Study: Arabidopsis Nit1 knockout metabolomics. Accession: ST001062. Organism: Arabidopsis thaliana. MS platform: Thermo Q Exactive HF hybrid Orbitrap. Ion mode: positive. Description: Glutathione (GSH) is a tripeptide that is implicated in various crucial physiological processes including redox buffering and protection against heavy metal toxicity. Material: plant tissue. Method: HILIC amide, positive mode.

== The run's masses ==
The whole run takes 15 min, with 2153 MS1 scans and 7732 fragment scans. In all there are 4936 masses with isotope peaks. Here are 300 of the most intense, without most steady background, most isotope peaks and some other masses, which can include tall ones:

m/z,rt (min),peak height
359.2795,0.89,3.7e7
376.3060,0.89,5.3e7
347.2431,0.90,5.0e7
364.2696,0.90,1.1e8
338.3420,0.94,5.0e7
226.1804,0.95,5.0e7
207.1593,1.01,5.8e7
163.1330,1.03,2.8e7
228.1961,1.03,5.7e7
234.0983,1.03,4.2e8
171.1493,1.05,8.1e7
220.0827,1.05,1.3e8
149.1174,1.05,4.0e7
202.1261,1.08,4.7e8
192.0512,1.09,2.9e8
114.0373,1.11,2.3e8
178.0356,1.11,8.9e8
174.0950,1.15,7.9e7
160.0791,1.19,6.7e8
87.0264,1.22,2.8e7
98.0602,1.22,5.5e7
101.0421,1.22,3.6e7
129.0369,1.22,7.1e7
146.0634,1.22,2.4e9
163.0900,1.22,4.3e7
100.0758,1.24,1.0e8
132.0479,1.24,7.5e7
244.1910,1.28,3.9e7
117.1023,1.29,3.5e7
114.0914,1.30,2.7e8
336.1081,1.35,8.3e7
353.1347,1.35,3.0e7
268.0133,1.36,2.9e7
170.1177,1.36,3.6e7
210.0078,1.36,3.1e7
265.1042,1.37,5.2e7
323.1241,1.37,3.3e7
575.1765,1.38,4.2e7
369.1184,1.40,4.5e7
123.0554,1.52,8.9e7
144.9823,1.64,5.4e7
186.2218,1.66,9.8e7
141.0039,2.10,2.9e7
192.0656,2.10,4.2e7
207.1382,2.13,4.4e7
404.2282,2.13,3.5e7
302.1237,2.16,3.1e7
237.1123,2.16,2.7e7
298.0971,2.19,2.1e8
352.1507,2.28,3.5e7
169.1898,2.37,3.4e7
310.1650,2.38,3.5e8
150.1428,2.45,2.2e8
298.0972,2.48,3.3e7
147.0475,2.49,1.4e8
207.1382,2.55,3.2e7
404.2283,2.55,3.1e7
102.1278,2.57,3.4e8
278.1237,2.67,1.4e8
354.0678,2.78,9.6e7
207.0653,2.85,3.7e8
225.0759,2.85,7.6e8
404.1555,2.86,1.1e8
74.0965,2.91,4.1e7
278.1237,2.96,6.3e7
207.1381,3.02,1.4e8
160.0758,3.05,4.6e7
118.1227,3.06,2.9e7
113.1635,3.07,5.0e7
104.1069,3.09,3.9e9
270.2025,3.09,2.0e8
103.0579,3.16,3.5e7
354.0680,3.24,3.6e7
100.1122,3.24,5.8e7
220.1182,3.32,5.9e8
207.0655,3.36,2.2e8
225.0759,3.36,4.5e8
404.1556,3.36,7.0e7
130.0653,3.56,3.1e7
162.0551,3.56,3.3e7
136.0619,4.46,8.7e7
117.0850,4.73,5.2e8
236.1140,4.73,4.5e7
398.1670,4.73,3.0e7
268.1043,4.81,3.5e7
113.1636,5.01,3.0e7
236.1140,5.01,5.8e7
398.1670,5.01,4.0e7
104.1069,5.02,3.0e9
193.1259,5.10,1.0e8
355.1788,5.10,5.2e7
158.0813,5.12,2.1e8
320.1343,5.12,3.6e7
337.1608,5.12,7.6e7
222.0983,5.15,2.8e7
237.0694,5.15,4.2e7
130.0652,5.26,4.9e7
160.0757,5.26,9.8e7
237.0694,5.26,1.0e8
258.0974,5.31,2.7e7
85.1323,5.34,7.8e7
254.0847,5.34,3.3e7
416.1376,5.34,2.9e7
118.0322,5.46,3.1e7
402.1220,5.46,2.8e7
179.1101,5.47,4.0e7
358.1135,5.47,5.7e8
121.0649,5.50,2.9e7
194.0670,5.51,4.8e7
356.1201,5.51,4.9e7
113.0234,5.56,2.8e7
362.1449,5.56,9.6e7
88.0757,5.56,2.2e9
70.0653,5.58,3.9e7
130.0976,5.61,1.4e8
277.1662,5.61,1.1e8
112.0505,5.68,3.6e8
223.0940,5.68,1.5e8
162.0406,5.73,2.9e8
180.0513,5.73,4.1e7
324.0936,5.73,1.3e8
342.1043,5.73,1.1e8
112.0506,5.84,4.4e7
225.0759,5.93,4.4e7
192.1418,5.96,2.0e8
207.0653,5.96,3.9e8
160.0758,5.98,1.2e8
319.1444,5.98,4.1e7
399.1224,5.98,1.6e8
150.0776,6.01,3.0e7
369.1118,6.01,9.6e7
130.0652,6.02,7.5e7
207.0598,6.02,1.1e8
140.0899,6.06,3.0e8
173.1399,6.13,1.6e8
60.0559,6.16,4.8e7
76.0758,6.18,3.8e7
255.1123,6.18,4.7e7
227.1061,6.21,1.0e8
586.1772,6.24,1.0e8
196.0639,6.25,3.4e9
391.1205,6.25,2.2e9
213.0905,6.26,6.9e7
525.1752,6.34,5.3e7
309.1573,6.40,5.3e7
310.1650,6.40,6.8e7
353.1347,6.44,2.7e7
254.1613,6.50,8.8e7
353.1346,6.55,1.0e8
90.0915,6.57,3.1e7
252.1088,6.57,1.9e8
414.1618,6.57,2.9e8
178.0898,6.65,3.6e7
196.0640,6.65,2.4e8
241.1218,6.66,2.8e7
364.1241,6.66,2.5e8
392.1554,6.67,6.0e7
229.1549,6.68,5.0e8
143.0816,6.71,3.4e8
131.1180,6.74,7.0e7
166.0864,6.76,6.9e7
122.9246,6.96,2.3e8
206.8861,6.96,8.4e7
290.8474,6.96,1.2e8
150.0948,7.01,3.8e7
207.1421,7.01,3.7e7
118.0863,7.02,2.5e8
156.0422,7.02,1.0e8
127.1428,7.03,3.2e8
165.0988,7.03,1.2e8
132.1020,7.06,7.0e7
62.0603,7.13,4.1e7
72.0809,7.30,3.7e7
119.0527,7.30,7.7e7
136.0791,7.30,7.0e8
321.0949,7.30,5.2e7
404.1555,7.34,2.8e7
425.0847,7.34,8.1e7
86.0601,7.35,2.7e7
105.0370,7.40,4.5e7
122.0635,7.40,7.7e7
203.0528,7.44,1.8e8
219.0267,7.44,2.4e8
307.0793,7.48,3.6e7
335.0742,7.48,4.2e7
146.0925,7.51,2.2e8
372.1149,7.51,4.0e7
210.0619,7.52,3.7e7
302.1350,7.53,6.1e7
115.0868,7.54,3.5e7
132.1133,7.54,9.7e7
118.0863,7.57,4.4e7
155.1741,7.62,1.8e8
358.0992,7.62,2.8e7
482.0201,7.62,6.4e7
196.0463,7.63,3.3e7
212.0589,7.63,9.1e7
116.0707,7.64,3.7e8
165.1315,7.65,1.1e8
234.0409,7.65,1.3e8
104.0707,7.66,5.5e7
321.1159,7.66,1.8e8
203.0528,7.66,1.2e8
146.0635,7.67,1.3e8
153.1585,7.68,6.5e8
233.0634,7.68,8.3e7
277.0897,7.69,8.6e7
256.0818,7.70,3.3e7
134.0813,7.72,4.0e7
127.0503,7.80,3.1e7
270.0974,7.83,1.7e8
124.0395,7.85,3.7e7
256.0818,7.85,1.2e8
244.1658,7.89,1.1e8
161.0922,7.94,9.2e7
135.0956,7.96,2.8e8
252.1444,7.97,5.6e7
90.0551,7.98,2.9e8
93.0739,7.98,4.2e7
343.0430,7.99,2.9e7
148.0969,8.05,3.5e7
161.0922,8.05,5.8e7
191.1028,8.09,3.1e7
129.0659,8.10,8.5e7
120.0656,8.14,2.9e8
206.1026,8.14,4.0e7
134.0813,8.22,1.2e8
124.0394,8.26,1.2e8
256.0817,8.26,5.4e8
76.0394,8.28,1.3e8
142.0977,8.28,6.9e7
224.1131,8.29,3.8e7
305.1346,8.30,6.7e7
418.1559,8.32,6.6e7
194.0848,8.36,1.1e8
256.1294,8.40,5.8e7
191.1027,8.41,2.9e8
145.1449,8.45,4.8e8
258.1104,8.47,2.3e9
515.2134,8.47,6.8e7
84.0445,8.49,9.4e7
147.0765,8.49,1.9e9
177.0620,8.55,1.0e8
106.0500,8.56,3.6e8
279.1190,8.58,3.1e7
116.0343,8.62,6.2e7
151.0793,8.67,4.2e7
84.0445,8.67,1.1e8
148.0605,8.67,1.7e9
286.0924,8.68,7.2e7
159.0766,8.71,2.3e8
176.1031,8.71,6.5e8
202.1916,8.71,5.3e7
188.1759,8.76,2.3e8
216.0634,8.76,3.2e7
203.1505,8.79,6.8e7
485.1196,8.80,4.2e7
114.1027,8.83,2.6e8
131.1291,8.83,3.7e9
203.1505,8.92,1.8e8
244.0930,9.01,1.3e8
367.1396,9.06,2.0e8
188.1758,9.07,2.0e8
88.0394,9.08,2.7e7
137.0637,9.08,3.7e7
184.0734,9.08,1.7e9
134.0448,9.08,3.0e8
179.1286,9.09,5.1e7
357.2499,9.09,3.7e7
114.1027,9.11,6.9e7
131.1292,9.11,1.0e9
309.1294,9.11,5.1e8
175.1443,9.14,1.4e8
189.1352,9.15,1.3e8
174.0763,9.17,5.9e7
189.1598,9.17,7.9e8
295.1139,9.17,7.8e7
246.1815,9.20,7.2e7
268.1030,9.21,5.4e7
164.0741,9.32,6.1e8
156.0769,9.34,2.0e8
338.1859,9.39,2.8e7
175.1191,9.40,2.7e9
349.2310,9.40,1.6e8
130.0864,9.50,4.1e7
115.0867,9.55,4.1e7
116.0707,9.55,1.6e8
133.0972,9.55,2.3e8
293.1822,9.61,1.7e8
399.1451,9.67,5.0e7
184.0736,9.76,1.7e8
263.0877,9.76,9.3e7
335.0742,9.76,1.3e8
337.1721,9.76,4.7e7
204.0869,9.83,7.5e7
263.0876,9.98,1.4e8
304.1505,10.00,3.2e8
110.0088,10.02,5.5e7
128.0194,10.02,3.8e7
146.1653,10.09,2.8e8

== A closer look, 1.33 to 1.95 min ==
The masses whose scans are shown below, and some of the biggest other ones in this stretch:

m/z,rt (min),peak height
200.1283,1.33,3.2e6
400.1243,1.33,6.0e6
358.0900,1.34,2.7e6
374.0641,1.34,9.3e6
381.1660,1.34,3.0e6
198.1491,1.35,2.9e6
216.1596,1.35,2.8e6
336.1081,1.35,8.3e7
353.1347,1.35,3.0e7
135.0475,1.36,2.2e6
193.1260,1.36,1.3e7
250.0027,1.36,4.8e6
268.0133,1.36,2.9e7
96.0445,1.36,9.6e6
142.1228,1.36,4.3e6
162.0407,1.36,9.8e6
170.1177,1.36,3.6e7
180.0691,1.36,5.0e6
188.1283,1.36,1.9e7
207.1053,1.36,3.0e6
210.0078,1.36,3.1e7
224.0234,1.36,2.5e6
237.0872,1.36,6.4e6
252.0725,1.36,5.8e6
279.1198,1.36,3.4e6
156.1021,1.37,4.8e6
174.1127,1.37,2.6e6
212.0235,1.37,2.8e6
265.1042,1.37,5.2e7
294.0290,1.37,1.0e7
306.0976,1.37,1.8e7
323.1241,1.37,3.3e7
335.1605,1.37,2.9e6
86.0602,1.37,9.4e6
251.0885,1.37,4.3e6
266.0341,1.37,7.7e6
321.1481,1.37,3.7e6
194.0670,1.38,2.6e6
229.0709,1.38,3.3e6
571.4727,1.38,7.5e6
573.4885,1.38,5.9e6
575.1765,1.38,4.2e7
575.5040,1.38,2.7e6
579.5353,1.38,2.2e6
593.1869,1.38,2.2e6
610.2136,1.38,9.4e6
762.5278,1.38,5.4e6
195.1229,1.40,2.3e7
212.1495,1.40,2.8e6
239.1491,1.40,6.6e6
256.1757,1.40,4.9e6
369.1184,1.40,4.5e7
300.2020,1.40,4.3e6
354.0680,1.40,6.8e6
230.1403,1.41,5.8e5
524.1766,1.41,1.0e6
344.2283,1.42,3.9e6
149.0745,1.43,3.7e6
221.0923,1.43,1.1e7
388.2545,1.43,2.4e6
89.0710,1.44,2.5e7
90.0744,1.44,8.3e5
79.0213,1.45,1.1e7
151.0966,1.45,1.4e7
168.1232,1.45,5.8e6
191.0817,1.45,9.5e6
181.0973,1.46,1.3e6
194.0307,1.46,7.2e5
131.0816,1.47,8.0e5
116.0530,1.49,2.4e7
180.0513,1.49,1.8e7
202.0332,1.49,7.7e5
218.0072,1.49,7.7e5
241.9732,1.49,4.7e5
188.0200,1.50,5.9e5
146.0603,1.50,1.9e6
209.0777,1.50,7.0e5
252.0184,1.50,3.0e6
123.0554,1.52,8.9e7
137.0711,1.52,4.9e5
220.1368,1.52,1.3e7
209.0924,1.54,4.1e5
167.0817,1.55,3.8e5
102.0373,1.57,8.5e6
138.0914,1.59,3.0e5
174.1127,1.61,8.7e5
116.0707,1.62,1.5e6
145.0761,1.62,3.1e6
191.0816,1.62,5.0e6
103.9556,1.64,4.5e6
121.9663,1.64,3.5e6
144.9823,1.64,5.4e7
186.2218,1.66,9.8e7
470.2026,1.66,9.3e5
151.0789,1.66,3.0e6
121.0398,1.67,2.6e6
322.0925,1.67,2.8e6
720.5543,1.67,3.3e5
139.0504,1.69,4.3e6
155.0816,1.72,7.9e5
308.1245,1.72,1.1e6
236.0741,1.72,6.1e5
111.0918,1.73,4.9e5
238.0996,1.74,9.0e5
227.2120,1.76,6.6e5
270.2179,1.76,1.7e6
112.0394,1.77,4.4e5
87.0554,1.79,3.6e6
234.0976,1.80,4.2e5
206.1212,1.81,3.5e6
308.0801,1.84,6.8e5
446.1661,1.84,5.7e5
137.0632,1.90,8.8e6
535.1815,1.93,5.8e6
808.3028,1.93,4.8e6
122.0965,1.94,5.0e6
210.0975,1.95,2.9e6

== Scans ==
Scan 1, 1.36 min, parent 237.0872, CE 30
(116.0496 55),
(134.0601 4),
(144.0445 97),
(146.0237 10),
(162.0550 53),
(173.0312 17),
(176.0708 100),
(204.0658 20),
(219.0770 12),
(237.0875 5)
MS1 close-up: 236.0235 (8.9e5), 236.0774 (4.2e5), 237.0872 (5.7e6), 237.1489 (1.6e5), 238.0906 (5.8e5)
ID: C11H13N2O4+; most likely C11H12N2O4 as [M+H]+. No structure assigned. (p = 0.98).
Ranked candidates for C11H12N2O4 [M+H]+:
  2-[(3S)-2,3-dihydroxy-4-methoxyindol-3-yl]acetamide, COc1cccc2c1C(O)(CC(N)=O)C(O)=N2, p=0.18
  CON1C(=O)C(O)(CC(N)=O)c2ccccc21 (in silico), p=0.06
  something else, p=0.76
Peak formulas, by exact mass:
  237.0875 = C11H13N2O4+ precursor
  219.0770 = C11H11N2O3+ loss of H2O
  176.0708 = C10H10NO2+ loss of CH3NO2
  162.0550 = C9H8NO2+ loss of C2H5NO2
  144.0445 = C9H6NO+ loss of C2H7NO3
  116.0496 = C8H6N+ loss of C3H7NO4

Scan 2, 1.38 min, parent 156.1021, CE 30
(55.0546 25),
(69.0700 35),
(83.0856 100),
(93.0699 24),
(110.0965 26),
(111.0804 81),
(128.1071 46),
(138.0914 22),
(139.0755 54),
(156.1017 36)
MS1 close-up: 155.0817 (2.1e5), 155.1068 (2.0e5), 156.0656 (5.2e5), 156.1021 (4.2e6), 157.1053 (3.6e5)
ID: Composition C8H14NO2+; not identified further. (p = 1.00).
Peak formulas, by exact mass:
  156.1017 = C8H14NO2+ precursor
  139.0755 = C8H11O2+ loss of NH3
  138.0914 = C8H12NO+ loss of H2O
  128.1071 = C7H14NO+ loss of CO
  111.0804 = C7H11O+ loss of CH3NO
  110.0965 = C7H12N+ loss of CH2O2
  93.0699 = C7H9+ loss of CH5NO2
  83.0856 = C6H11+ loss of C2H3NO2
  69.0700 = C5H9+ loss of C3H5NO2
  55.0546 = C4H7+ loss of C4H7NO2

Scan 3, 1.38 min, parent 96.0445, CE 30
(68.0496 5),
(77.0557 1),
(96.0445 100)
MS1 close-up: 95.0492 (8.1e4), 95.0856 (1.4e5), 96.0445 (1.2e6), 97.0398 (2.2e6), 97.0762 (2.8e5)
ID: Composition C5H6NO+; not identified further. May be an in-source fragment. (p = 0.94).
Peak formulas, by exact mass:
  96.0445 = C5H6NO+ precursor
  68.0496 = C4H6N+ loss of CO

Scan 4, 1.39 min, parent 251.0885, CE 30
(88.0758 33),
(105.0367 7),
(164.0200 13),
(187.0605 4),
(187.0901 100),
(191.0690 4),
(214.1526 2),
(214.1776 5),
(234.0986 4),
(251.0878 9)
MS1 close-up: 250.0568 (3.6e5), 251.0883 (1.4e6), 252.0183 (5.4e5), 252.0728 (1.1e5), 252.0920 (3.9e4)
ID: Composition C9H19N2O2S2+; not identified further. Another ion of the same compound would help confirm this. (p = 0.95).
Peak formulas, by exact mass:
  251.0878 = C9H19N2O2S2+ precursor
  187.0901 = C8H15N2OS+ loss of CH4OS
  164.0200 = C5H10NOS2+ loss of C4H9NO
  105.0367 = C4H9OS+ loss of C5H10N2OS
  88.0758 = C4H10NO+ loss of C5H9NOS2

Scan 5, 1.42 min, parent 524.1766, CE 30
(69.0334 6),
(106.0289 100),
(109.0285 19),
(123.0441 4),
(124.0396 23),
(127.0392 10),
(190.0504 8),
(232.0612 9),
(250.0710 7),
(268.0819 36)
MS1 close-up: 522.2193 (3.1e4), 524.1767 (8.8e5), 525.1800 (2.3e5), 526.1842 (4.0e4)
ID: Composition C24H30NO12+; not identified further. (p = 0.99). Class: Organooxygen compounds.
Peak formulas, by exact mass:
  268.0819 = C12H14NO6+
  250.0710 = C12H12NO5+
  232.0612 = C12H10NO4+
  190.0504 = C10H8NO3+
  127.0392 = C6H7O3+
  124.0396 = C6H6NO2+
  123.0441 = C7H7O2+
  109.0285 = C6H5O2+
  106.0289 = C6H4NO+
  69.0334 = C4H5O+

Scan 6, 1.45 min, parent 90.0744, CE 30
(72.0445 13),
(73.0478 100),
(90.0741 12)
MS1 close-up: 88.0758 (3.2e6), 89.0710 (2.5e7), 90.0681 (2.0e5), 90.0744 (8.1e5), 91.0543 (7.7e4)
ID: Reads as siloxane background ion. (p = 0.95)

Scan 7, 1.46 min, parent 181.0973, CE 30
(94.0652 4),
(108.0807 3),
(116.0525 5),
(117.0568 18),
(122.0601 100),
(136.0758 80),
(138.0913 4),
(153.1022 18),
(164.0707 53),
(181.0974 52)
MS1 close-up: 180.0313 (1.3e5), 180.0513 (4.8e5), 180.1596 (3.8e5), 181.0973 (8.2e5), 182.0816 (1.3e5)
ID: Composition C9H13N2O2+; not identified further. (p = 0.99).
Peak formulas, by exact mass:
  181.0974 = C9H13N2O2+ precursor
  164.0707 = C9H10NO2+ loss of NH3
  153.1022 = C8H13N2O+ loss of CO
  138.0913 = C8H12NO+ loss of HNCO
  136.0758 = C8H10NO+ loss of CH3NO
  122.0601 = C7H8NO+ loss of C2H5NO
  117.0568 = C8H7N+•
  94.0652 = C6H8N+ loss of C3H5NO2

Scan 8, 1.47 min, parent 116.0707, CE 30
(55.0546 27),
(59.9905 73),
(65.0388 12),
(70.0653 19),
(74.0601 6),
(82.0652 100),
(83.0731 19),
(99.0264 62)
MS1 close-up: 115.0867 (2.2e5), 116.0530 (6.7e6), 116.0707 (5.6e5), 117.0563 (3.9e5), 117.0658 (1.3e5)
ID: Composition C5H10NO2+; not identified further. The spectrum may be mixed.

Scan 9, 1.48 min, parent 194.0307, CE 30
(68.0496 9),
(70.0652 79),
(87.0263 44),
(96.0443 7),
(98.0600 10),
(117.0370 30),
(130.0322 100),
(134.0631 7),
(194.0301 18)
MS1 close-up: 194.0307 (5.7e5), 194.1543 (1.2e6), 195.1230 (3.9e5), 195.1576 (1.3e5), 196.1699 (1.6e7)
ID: Best ion formula, uncertain: C6H12NO2S2+. (p = 0.57) The spectrum may be mixed.
Ranked candidates for C6H11NO2S2 [M+H]+:
  C[S+]([O-])C=CCCNC(=O)S (in silico), p=0.14
  something else, p=0.86
Peak formulas, by exact mass:
  194.0301 = C6H12NO2S2+ precursor
  134.0631 = C5H12NOS+ loss of COS
  130.0322 = C5H8NOS+ loss of CH4OS
  117.0370 = C5H9OS+ loss of CH3NOS
  98.0600 = C5H8NO+ loss of CH4OS2
  96.0443 = C5H6NO+
  87.0263 = C4H7S+ loss of C2H5NO2S
  70.0652 = C4H8N+ loss of C2H4O2S2
  68.0496 = C4H6N+ loss of C2H6O2S2

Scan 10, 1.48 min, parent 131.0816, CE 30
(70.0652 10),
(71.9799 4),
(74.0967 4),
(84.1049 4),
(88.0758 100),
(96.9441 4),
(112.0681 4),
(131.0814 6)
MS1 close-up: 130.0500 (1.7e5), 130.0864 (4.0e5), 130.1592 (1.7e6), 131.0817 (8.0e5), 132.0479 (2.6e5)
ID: C5H11N2O2+; most likely C5H10N2O2 as [M+H]+. No structure assigned. (p = 0.83).
Peak formulas, by exact mass:
  131.0814 = C5H11N2O2+ precursor
  88.0758 = C4H10NO+ loss of HNCO
  70.0652 = C4H8N+ loss of CH3NO2

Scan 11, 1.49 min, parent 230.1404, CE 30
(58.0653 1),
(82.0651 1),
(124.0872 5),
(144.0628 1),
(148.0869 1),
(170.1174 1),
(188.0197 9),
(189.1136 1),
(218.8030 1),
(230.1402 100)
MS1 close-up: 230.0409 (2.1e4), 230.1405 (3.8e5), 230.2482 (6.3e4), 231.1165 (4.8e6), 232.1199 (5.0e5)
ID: Best ion formula, uncertain: C12H16N5+. The call may need more than this one scan.

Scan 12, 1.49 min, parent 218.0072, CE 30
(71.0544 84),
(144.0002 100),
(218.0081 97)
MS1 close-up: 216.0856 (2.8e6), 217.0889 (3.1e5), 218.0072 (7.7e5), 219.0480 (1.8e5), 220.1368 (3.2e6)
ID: C6H13KNOS2+; most likely C6H13NOS2 as [M+K]+. No structure assigned. Another ion of the same compound would help confirm this. (p = 0.92)

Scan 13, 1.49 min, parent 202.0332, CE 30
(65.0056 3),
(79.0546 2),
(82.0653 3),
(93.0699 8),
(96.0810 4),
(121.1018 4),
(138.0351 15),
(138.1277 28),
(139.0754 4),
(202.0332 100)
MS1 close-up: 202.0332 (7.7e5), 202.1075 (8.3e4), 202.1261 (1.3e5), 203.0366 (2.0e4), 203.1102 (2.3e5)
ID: Elutes with scan 12, and the two masses fit one molecule, C6H13NOS2, as [M+K]+ there and [M+Na]+ here. That would make the ion C6H13NNaOS2+.

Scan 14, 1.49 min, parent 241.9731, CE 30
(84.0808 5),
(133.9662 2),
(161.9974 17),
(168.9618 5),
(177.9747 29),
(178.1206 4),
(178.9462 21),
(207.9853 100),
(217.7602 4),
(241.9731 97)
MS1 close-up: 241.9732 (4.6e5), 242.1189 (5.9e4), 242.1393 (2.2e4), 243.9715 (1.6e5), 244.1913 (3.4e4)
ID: Reads as inorganic or metal-containing ion. (p = 0.80)

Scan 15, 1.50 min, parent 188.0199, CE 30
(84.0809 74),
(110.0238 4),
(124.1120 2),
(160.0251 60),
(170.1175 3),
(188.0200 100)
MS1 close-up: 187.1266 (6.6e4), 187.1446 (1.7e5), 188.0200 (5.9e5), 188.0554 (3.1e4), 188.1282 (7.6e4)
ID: Neutral losses: CO to 160.0251. Candidate ion formulas, none certain: C7H10NOS2+, score 0.80. Top candidate: [M+H]+ of C7H9NOS2. Assuming C7H10NOS2+: assigned ions: 160.0251 C6H10NS2+, 84.0809 C5H10N+. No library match.

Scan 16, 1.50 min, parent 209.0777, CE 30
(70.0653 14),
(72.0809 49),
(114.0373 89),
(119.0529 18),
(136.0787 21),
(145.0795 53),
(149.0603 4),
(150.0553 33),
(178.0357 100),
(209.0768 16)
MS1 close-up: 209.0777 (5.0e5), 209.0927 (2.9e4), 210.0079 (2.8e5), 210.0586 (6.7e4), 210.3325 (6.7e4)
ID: C7H17N2OS2+; most likely C7H16N2OS2 as [M+H]+. No structure assigned. (p = 0.93). Class: Thioureas.
Peak formulas, by exact mass:
  209.0768 = C7H17N2OS2+ precursor
  178.0357 = C6H12NOS2+ loss of CH5N
  145.0795 = C6H13N2S+ loss of CH4OS
  136.0787 = C5H14NOS+ loss of C2H3NS
  119.0529 = C5H11OS+ loss of C2H6N2S
  114.0373 = C5H8NS+
  72.0809 = C4H10N+ loss of C3H7NOS2
  70.0653 = C4H8N+ loss of C3H9NOS2

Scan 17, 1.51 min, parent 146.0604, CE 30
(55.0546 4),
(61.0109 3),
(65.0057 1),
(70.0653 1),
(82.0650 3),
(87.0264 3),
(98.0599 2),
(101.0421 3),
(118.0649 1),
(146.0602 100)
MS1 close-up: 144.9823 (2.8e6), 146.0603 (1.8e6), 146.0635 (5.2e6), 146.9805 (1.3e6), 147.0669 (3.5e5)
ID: Best ion formula, uncertain: C9H8NO+. The spectrum may be mixed.

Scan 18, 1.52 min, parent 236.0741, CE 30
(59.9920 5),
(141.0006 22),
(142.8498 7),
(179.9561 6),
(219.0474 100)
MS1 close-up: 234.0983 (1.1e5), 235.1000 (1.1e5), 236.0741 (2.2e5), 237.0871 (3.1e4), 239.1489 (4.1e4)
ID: Composition C12H14NO2S+; not identified further. (p = 0.92).
Peak formulas, by exact mass:
  219.0474 = C12H11O2S+ loss of NH3
  141.0006 = C6H5O2S+ loss of C6H9N

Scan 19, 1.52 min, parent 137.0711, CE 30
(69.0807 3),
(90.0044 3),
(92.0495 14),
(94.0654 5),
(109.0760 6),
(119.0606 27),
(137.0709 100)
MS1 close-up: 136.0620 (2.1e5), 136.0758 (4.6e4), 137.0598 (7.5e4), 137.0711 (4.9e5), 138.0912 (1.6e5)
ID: Composition C7H9N2O+; not identified further. (p = 1.00).
Peak formulas, by exact mass:
  137.0709 = C7H9N2O+ precursor
  119.0606 = C7H7N2+ loss of H2O
  109.0760 = C6H9N2+ loss of CO
  94.0654 = C6H8N+ loss of HNCO
  92.0495 = C6H6N+ loss of CH3NO

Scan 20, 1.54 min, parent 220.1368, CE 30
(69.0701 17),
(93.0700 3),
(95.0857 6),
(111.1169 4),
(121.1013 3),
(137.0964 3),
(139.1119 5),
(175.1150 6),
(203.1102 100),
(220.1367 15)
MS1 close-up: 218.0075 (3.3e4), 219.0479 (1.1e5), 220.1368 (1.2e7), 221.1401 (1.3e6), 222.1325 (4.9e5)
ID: Composition C10H22NO2S+; not identified further. (p = 0.94).
Peak formulas, by exact mass:
  220.1367 = C10H22NO2S+ precursor
  203.1102 = C10H19O2S+ loss of NH3
  175.1150 = C9H19OS+ loss of CH3NO
  139.1119 = C9H15O+
  111.1169 = C8H15+ loss of C2H7NO2S
  95.0857 = C7H11+
  69.0701 = C5H9+ loss of C5H13NO2S

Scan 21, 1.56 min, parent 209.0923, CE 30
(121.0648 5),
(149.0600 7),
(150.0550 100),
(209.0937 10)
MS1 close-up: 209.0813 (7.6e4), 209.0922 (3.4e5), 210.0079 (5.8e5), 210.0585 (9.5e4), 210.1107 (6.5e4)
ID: Best ion formula, uncertain: C10H13N2O3+. (p = 0.65).
Peak formulas, by exact mass:
  209.0937 = C10H13N2O3+ precursor
  150.0550 = C8H8NO2+ loss of C2H5NO
  149.0600 = C9H9O2+ loss of CH4N2O
  121.0648 = C8H9O+ loss of C2H4N2O2

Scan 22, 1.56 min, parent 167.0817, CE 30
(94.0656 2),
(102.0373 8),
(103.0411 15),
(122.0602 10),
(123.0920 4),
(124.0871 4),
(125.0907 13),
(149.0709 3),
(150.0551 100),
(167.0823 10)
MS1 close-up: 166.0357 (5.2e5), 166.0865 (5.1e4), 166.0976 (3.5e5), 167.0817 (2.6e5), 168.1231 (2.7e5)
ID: C8H11N2O2+; most likely C8H10N2O2 as [M+H]+. No structure assigned. (p = 0.94).
Peak formulas, by exact mass:
  167.0823 = C8H11N2O2+ precursor
  150.0551 = C8H8NO2+ loss of NH3
  123.0920 = C7H11N2+ loss of CO2
  122.0602 = C7H8NO+ loss of CH3NO
  103.0411 = C7H5N+•

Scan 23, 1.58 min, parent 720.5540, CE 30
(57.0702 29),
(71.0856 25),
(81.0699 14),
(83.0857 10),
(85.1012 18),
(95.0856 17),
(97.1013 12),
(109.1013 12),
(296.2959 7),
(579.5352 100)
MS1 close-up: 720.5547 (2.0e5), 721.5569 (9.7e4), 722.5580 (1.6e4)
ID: [M+H]+ of PE 34:0, C39H78NO8P (rule-based lipid annotation).
Peak formulas, by exact mass:
  579.5352 = C37H71O4+ loss of C2H8NO4P
  296.2959 = C19H38NO+
  109.1013 = C8H13+
  97.1013 = C7H13+
  95.0856 = C7H11+
  85.1012 = C6H13+
  83.0857 = C6H11+
  81.0699 = C6H9+
  71.0856 = C5H11+
  57.0702 = C4H9+

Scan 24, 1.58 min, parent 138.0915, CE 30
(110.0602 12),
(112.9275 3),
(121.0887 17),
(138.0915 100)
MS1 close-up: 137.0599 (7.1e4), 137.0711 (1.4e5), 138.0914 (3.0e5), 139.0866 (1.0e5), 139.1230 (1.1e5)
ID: C8H12NO+; most likely C8H11NO as [M+H]+. No structure assigned. (p = 0.96).
Ranked candidates for C8H11NO [M+H]+:
  p-phenetidine, CCOc1ccc(N)cc1, p=0.07
  o-phenetidine, CCOc1ccccc1N, p=0.05
  3-ethoxyaniline, CCOc1cccc(N)c1, p=0.03
  something else, p=0.85
Peak formulas, by exact mass:
  138.0915 = C8H12NO+ precursor
  121.0887 = C8H11N+•
  110.0602 = C6H8NO+ loss of C2H4

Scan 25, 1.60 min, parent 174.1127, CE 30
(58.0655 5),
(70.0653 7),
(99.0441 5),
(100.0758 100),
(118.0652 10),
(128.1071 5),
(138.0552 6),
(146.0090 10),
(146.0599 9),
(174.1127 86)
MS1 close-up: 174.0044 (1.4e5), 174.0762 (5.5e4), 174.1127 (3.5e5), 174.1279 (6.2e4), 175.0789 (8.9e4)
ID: C8H16NO3+; most likely C8H15NO3 as [M+H]+. No structure assigned. (p = 0.89).
Peak formulas, by exact mass:
  174.1127 = C8H16NO3+ precursor
  128.1071 = C7H14NO+ loss of CH2O2
  100.0758 = C5H10NO+ loss of C3H6O2
  99.0441 = C5H7O2+ loss of C3H9NO
  70.0653 = C4H8N+ loss of C4H8O3
  58.0655 = C3H8N+ loss of C5H8O3

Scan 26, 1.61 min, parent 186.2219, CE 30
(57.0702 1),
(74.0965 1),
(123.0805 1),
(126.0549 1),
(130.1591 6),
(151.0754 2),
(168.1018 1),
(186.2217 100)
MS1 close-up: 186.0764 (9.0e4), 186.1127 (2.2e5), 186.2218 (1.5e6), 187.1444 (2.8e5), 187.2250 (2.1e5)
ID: Composition C12H28N+; not identified further. (p = 0.99). Class: Organonitrogen compounds.
Peak formulas, by exact mass:
  186.2217 = C12H28N+ precursor
  130.1591 = C8H20N+ loss of C4H8
  74.0965 = C4H12N+ loss of C8H16
  57.0702 = C4H9+ loss of C8H19N

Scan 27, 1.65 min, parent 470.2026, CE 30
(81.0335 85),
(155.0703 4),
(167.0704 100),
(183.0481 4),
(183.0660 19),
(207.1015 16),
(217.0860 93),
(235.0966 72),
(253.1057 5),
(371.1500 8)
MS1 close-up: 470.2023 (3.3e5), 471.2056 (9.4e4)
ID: C22H32NO10+; most likely C22H28O10 as [M+NH4]+. No structure assigned. (p = 0.97).
Peak formulas, by exact mass:
  371.1500 = C21H23O6+
  235.0966 = C13H15O4+
  217.0860 = C13H13O3+
  207.1015 = C12H15O3+
  183.0660 = C9H11O4+
  167.0704 = C9H11O3+
  81.0335 = C5H5O+

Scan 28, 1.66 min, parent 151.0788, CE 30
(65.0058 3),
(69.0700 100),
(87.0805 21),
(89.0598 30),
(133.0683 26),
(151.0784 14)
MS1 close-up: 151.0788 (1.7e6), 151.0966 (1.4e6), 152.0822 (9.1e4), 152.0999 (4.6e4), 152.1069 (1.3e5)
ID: C6H15O2S+; most likely C6H14O2S as [M+H]+. No structure assigned. (p = 0.99).
Ranked candidates for C6H14O2S [M+H]+:
  5-methylsulfinylpentan-1-ol, CS(=O)CCCCCO, p=0.19
  2-methyl-4-methylsulfinylbutan-2-ol, CS(=O)CCC(C)(C)O, p=0.07
  CC(O)CCC[S+](C)[O-] (in silico), p=0.03
  CCCC(O)C[S+](C)[O-] (in silico), p=0.03
  something else, p=0.68
Peak formulas, by exact mass:
  151.0784 = C6H15O2S+ precursor
  133.0683 = C6H13OS+ loss of H2O
  89.0598 = C4H9O2+ loss of C2H6S
  87.0805 = C5H11O+ loss of CH4OS
  69.0700 = C5H9+

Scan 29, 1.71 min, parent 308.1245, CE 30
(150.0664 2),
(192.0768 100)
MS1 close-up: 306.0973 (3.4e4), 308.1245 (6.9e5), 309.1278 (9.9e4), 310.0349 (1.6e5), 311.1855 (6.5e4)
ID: C14H18N3O5+; most likely C14H17N3O5 as [M+H]+. No structure assigned. (p = 1.00). Class: Pyrimidine nucleosides.
Ranked candidates for C14H17N3O5 [M+H]+:
  CC(=O)Cc1cnc2ccn(C3CC(O)C(CO)O3)c(=O)n12, p=0.46
  CC(=O)Cc1cn2c(=O)n(C3CC(O)C(CO)O3)ccc2n1 (in silico), p=0.05
  something else, p=0.49
Peak formulas, by exact mass:
  192.0768 = C9H10N3O2+ loss of C5H8O3

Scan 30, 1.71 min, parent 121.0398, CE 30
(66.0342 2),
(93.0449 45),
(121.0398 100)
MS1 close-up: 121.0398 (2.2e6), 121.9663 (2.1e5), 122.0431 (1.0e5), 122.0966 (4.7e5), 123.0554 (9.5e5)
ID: Composition C6H5N2O+; not identified further. (p = 1.00).
Ranked candidates for C6H4N2O [M+H]+:
  2-formylpyrrole-1-carbonitrile, N#Cn1cccc1C=O, p=0.04
  pyrrolo[1,2-a]imidazol-5-one, O=C1C=Cc2nccn21, p=0.04
  5-formyl-1H-pyrrole-2-carbonitrile, N#Cc1ccc(C=O)[nH]1, p=0.04
  something else, p=0.88
Peak formulas, by exact mass:
  121.0398 = C6H5N2O+ precursor
  93.0449 = C5H5N2+ loss of CO
  66.0342 = C4H4N+ loss of C2HNO

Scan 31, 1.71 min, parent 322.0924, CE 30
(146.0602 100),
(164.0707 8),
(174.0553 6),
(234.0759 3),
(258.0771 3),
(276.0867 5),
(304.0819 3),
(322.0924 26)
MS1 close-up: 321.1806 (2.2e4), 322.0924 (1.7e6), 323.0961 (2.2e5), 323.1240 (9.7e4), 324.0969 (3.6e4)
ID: Composition C15H16NO7+; not identified further. (p = 1.00).
Ranked candidates:
  O=C1OC2C(O)COC2(O)C1(O)Cc1c[nH]c2cccc(O)c12 as [M+H]+ (in silico), p=0.08
  O=C(OC1=C(CO)N=C2C=CC=CC21)C1OC(O)(CO)C(O)C1O as [M+H-H2O]+, p=0.03
  something else, p=0.89
Peak formulas, by exact mass:
  322.0924 = C15H16NO7+ precursor
  276.0867 = C14H14NO5+ loss of CH2O2
  174.0553 = C10H8NO2+ loss of C5H8O5
  164.0707 = C9H10NO2+ loss of C6H6O5
  146.0602 = C9H8NO+ loss of C6H8O6

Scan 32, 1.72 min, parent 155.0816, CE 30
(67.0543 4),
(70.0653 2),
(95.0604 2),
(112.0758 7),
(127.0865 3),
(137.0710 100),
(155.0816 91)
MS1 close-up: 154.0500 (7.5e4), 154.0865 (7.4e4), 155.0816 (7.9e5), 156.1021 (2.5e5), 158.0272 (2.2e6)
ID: C7H11N2O2+; most likely C7H10N2O2 as [M+H]+. No structure assigned. (p = 0.88).
Peak formulas, by exact mass:
  155.0816 = C7H11N2O2+ precursor
  137.0710 = C7H9N2O+ loss of H2O
  112.0758 = C6H10NO+ loss of HNCO
  67.0543 = C5H7+ loss of C2H4N2O2

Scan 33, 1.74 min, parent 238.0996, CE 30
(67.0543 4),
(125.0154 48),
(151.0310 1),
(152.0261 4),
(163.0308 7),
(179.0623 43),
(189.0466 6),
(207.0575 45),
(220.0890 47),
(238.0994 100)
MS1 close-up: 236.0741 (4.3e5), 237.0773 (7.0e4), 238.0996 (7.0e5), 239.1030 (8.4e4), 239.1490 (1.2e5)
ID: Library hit: Ketamine; C13H16ClNO; [M+H]+; CNC1(c2ccccc2Cl)CCCCC1=O. Class: Benzenoids / Benzene and substituted derivatives.
Peak formulas, by exact mass:
  238.0994 = C13H17ClNO+ precursor
  220.0890 = C13H15ClN+ loss of H2O
  207.0575 = C12H12ClO+ loss of CH5N
  189.0466 = C12H10Cl+
  179.0623 = C11H12Cl+ loss of C2H5NO
  163.0308 = C10H8Cl+ loss of C3H9NO
  152.0261 = C8H7ClN+ loss of C5H10O
  125.0154 = C7H6Cl+ chlorobenzyl
  67.0543 = C5H7+ loss of C8H10ClNO

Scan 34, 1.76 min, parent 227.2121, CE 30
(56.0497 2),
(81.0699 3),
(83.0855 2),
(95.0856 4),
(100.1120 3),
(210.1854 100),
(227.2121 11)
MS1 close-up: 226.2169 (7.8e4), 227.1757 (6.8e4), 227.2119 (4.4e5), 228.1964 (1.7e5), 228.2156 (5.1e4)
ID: Composition C13H27N2O+; not identified further. (p = 0.98).
Peak formulas, by exact mass:
  227.2121 = C13H27N2O+ precursor
  210.1854 = C13H24NO+ loss of NH3

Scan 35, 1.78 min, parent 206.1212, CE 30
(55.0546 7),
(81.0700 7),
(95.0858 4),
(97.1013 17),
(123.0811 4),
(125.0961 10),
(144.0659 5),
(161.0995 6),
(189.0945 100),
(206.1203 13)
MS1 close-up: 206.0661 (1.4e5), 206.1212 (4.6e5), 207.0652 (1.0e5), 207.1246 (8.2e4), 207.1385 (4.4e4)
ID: Composition C9H20NO2S+; not identified further. (p = 0.99).
Peak formulas, by exact mass:
  206.1203 = C9H20NO2S+ precursor
  189.0945 = C9H17O2S+ loss of NH3
  161.0995 = C8H17OS+ loss of CH3NO
  125.0961 = C8H13O+
  123.0811 = C8H11O+
  97.1013 = C7H13+ loss of C2H7NO2S
  81.0700 = C6H9+
  55.0546 = C4H7+ loss of C5H13NO2S

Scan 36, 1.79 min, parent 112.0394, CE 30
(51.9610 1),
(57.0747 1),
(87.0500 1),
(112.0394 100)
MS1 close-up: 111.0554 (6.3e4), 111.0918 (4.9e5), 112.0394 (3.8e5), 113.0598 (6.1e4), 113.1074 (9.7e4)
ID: Best ion formula, uncertain: C5H6NO2+.

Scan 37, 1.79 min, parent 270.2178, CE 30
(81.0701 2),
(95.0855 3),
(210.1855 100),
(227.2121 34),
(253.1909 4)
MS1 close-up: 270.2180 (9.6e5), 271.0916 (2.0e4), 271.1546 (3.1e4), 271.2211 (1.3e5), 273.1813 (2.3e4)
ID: C14H28N3O2+; most likely C14H27N3O2 as [M+H]+. No structure assigned. (p = 0.89).
Peak formulas, by exact mass:
  227.2121 = C13H27N2O+ loss of HNCO
  210.1855 = C13H24NO+ loss of CH4N2O

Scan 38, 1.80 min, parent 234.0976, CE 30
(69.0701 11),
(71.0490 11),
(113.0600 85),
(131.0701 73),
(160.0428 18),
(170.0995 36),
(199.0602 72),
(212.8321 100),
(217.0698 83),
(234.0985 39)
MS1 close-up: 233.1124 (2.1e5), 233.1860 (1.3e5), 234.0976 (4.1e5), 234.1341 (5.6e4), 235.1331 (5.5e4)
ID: C9H16NO6+; most likely C9H12O6 as [M+NH4]+. No structure assigned. (p = 0.92).
Peak formulas, by exact mass:
  234.0985 = C9H16NO6+ precursor
  199.0602 = C9H11O5+ loss of H2O + NH3
  131.0701 = C6H11O3+ loss of C3H5NO3
  113.0600 = C6H9O2+ loss of C3H7NO4
  71.0490 = C4H7O+ loss of C5H9NO5
  69.0701 = C5H9+ loss of C4H7NO6

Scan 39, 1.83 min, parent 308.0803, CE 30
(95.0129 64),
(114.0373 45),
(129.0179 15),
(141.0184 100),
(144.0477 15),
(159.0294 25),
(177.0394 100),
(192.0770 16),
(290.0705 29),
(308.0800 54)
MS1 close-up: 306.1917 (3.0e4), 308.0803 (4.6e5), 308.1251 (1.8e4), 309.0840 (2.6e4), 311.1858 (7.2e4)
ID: Best ion formula, uncertain: C11H18NO7S+. (p = 0.51).
Peak formulas, by exact mass:
  308.0800 = C11H18NO7S+ precursor
  290.0705 = C11H16NO6S+ loss of H2O
  177.0394 = C6H9O6+ loss of C5H9NOS
  159.0294 = C6H7O5+ loss of C5H11NO2S
  144.0477 = C6H10NOS+ loss of C5H8O6
  141.0184 = C6H5O4+ loss of C5H13NO3S
  129.0179 = C5H5O4+ loss of C6H13NO3S
  114.0373 = C5H8NS+ loss of C6H10O7
  95.0129 = C5H3O2+

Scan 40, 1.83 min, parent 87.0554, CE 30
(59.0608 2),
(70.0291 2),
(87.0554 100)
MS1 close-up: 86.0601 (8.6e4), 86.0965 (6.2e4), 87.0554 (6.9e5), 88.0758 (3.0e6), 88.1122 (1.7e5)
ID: C3H7N2O+; most likely C3H6N2O as [M+H]+. No structure assigned. (p = 0.99).
Peak formulas, by exact mass:
  87.0554 = C3H7N2O+ precursor
  70.0291 = C3H4NO+ loss of NH3
  59.0608 = C2H7N2+ loss of CO

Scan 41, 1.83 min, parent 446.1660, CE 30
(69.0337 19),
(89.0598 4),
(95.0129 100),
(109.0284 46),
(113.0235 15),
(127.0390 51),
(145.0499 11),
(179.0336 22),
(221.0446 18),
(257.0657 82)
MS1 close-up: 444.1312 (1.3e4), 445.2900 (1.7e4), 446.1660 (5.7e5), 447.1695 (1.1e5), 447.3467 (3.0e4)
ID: C19H28NO11+; most likely C19H24O11 as [M+NH4]+. No structure assigned. (p = 0.98).
Peak formulas, by exact mass:
  257.0657 = C11H13O7+ loss of C8H15NO4
  221.0446 = C11H9O5+
  179.0336 = C9H7O4+
  145.0499 = C6H9O4+
  127.0390 = C6H7O3+
  113.0235 = C5H5O3+
  109.0284 = C6H5O2+
  95.0129 = C5H3O2+
  69.0337 = C4H5O+

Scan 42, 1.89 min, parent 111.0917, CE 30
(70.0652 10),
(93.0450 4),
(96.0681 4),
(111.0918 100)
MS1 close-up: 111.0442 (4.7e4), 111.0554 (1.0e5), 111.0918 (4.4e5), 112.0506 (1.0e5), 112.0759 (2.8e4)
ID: Composition C6H11N2+; not identified further. (p = 0.99).
Peak formulas, by exact mass:
  111.0918 = C6H11N2+ precursor
  70.0652 = C4H8N+ loss of C2H3N

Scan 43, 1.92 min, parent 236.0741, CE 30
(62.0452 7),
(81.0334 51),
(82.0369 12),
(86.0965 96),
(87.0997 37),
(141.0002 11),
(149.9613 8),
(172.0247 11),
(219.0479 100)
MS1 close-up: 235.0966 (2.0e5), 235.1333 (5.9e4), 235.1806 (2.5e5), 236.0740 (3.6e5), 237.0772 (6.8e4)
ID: [M+NH4]+ of C12H10O2S, probably Diphenylsulfone, O=S(=O)(c1ccccc1)c1ccccc1. (p = 0.89).
Ranked candidates for C12H10O2S [M+NH4]+:
  Diphenylsulfone, O=S(=O)(c1ccccc1)c1ccccc1, p=0.89
  something else, p=0.11
Peak formulas, by exact mass:
  219.0479 = C12H11O2S+ loss of NH3
  141.0002 = C6H5O2S+ (*S(=O)(=O)c1ccccc1)
  81.0334 = C5H5O+ loss of C7H9NOS

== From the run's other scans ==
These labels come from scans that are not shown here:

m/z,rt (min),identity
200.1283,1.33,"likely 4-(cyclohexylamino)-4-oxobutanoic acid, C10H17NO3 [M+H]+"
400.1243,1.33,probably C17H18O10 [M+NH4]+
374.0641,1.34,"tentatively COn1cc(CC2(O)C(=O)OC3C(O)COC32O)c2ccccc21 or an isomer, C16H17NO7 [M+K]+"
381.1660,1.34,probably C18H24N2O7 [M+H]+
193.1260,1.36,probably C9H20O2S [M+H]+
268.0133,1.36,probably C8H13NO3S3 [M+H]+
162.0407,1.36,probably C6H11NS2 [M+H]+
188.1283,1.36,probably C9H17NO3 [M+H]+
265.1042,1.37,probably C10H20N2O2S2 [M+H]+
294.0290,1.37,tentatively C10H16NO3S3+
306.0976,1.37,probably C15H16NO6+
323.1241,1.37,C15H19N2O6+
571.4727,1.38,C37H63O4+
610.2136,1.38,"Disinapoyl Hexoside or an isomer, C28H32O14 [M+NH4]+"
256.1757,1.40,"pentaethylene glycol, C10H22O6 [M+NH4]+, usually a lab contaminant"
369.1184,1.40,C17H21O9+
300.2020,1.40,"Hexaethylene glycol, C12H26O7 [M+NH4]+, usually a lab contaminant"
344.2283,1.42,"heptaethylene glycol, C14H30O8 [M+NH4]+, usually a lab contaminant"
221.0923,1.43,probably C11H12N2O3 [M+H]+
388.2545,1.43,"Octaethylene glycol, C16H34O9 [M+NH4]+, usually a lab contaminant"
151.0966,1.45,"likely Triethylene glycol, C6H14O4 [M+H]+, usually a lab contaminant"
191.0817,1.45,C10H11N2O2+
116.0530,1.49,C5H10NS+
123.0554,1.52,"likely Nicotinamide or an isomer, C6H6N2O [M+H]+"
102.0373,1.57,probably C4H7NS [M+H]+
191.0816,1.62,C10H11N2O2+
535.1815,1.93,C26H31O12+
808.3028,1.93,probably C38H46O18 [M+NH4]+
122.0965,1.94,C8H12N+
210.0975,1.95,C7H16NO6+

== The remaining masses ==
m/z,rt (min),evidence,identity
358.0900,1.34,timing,probably [M+Na]+ of the molecule that gives 374.0641 (tentatively COn1cc(CC2(O)C(=O)OC3C(O)COC32O)c2ccccc21 or an isomer)
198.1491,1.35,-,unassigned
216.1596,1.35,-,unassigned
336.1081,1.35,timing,probably [M+H]+ of the molecule that gives 374.0641 (tentatively COn1cc(CC2(O)C(=O)OC3C(O)COC32O)c2ccccc21 or an isomer)
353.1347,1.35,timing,probably [M+NH4]+ of the molecule that gives 374.0641 (tentatively COn1cc(CC2(O)C(=O)OC3C(O)COC32O)c2ccccc21 or an isomer)
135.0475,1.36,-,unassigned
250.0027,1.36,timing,probably [M+H-H2O]+ of the molecule that gives 268.0133 (C8H13NO3S3)
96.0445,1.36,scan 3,probably C5H6NO+
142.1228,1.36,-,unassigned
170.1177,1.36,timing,probably [M+H-H2O]+ of the molecule that gives 188.1283 (C9H17NO3)
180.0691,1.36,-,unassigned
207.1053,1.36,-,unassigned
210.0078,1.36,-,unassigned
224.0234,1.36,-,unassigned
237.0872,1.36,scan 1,probably C11H12N2O4 [M+H]+
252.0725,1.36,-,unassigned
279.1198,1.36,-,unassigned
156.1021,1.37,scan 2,C8H14NO2+
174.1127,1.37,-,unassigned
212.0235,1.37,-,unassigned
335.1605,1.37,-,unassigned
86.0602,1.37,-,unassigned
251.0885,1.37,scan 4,probably C9H19N2O2S2+
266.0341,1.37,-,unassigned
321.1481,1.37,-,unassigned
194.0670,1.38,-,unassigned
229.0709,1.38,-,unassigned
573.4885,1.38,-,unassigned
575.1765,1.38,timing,probably [M+H-H2O]+ of the molecule that gives 610.2136 (Disinapoyl Hexoside or an isomer)
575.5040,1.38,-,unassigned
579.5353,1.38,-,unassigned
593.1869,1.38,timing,probably [M+H]+ of the molecule that gives 610.2136 (Disinapoyl Hexoside or an isomer)
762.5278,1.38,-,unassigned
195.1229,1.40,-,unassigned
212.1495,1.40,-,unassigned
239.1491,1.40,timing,"probably [M+H]+ of the molecule that gives 256.1757 (pentaethylene glycol), usually a lab contaminant"
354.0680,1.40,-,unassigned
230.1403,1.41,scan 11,tentatively C12H16N5+
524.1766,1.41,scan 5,C24H30NO12+
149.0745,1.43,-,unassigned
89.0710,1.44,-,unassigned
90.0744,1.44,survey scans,probably an isotope peak of 89.0710
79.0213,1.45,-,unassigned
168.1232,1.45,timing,"probably [M+NH4]+ of the molecule that gives 151.0966 (likely Triethylene glycol), usually a lab contaminant"
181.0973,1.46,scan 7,C9H13N2O2+
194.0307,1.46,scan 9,tentatively C6H12NO2S2+ (the spectrum may be mixed)
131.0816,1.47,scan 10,probably C5H10N2O2 [M+H]+
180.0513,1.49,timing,probably [M+H]+ of the molecule that gives 218.0072 (C6H13NOS2)
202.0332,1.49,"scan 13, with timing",probably [M+Na]+ of the molecule that gives 218.0072 (C6H13NOS2)
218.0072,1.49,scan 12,probably C6H13NOS2 [M+K]+
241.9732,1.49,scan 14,probably an inorganic or metal-containing ion
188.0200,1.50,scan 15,unassigned
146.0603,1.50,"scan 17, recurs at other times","tentatively C9H8NO+ (the spectrum may be mixed) (perhaps background, or a peak's tail)"
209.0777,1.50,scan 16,probably C7H16N2OS2 [M+H]+
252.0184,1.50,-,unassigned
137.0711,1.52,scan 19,C7H9N2O+
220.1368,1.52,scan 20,C10H22NO2S+
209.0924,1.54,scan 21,tentatively C10H13N2O3+
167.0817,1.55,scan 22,probably C8H10N2O2 [M+H]+
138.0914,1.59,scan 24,probably C8H11NO [M+H]+
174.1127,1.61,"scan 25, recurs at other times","probably C8H15NO3 [M+H]+ (perhaps background, or a peak's tail)"
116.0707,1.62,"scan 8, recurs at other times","probably C5H10NO2+ (the spectrum may be mixed) (perhaps background, or a peak's tail)"
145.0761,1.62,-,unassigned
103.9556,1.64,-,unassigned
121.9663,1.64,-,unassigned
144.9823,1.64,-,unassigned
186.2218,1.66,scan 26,C12H28N+
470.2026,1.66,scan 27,probably C22H28O10 [M+NH4]+
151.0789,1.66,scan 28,probably C6H14O2S [M+H]+
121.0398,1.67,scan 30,C6H5N2O+
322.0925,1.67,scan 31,C15H16NO7+
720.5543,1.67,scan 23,"PE 34:0, C39H78NO8P [M+H]+"
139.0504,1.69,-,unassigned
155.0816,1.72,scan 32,probably C7H10N2O2 [M+H]+
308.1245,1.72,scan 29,probably C14H17N3O5 [M+H]+
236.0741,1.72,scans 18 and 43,"likely Diphenylsulfone, C12H10O2S [M+NH4]+, usually a lab contaminant"
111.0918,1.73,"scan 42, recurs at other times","C6H11N2+ (perhaps background, or a peak's tail)"
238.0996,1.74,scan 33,"putatively Ketamine, C13H16ClNO [M+H]+"
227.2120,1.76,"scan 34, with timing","C13H27N2O+, probably an in-source fragment of the molecule that gives 270.2179 (C14H27N3O2)"
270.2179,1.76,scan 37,probably C14H27N3O2 [M+H]+
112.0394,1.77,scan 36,tentatively C5H6NO2+
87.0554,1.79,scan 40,probably C3H6N2O [M+H]+
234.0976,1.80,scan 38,probably C9H12O6 [M+NH4]+
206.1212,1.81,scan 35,C9H20NO2S+
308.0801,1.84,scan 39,tentatively C11H18NO7S+
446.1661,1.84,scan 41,probably C19H24O11 [M+NH4]+
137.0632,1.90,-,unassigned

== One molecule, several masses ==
- At 1.34 min, 4 masses probably come from one molecule, tentatively COn1cc(CC2(O)C(=O)OC3C(O)COC32O)c2ccccc21 or an isomer (C16H17NO7): 374.0641 [M+K]+, 336.1081 [M+H]+, 358.0900 [M+Na]+ and 353.1347 [M+NH4]+.
- At 1.36 min, 2 masses probably come from one molecule, C8H13NO3S3: 268.0133 [M+H]+ and 250.0027 [M+H-H2O]+.
- At 1.36 min, 2 masses probably come from one molecule, C9H17NO3: 188.1283 [M+H]+ and 170.1177 [M+H-H2O]+.
- At 1.38 min, 3 masses probably come from one molecule, Disinapoyl Hexoside or an isomer (C28H32O14): 610.2136 [M+NH4]+, 593.1869 [M+H]+ and 575.1765 [M+H-H2O]+.
- At 1.40 min, 2 masses probably come from one molecule, pentaethylene glycol (C10H22O6), usually a lab contaminant: 256.1757 [M+NH4]+ and 239.1491 [M+H]+.
- At 1.45 min, 2 masses probably come from one molecule, likely Triethylene glycol (C6H14O4), usually a lab contaminant: 151.0966 [M+H]+ and 168.1232 [M+NH4]+.
- At 1.49 min, 3 masses probably come from one molecule, C6H13NOS2: 218.0072 [M+K]+, 180.0513 [M+H]+ and 202.0332 [M+Na]+.
- At 1.76 min, 2 masses probably come from one molecule, C14H27N3O2: 270.2179 [M+H]+ and 227.2120 fragment.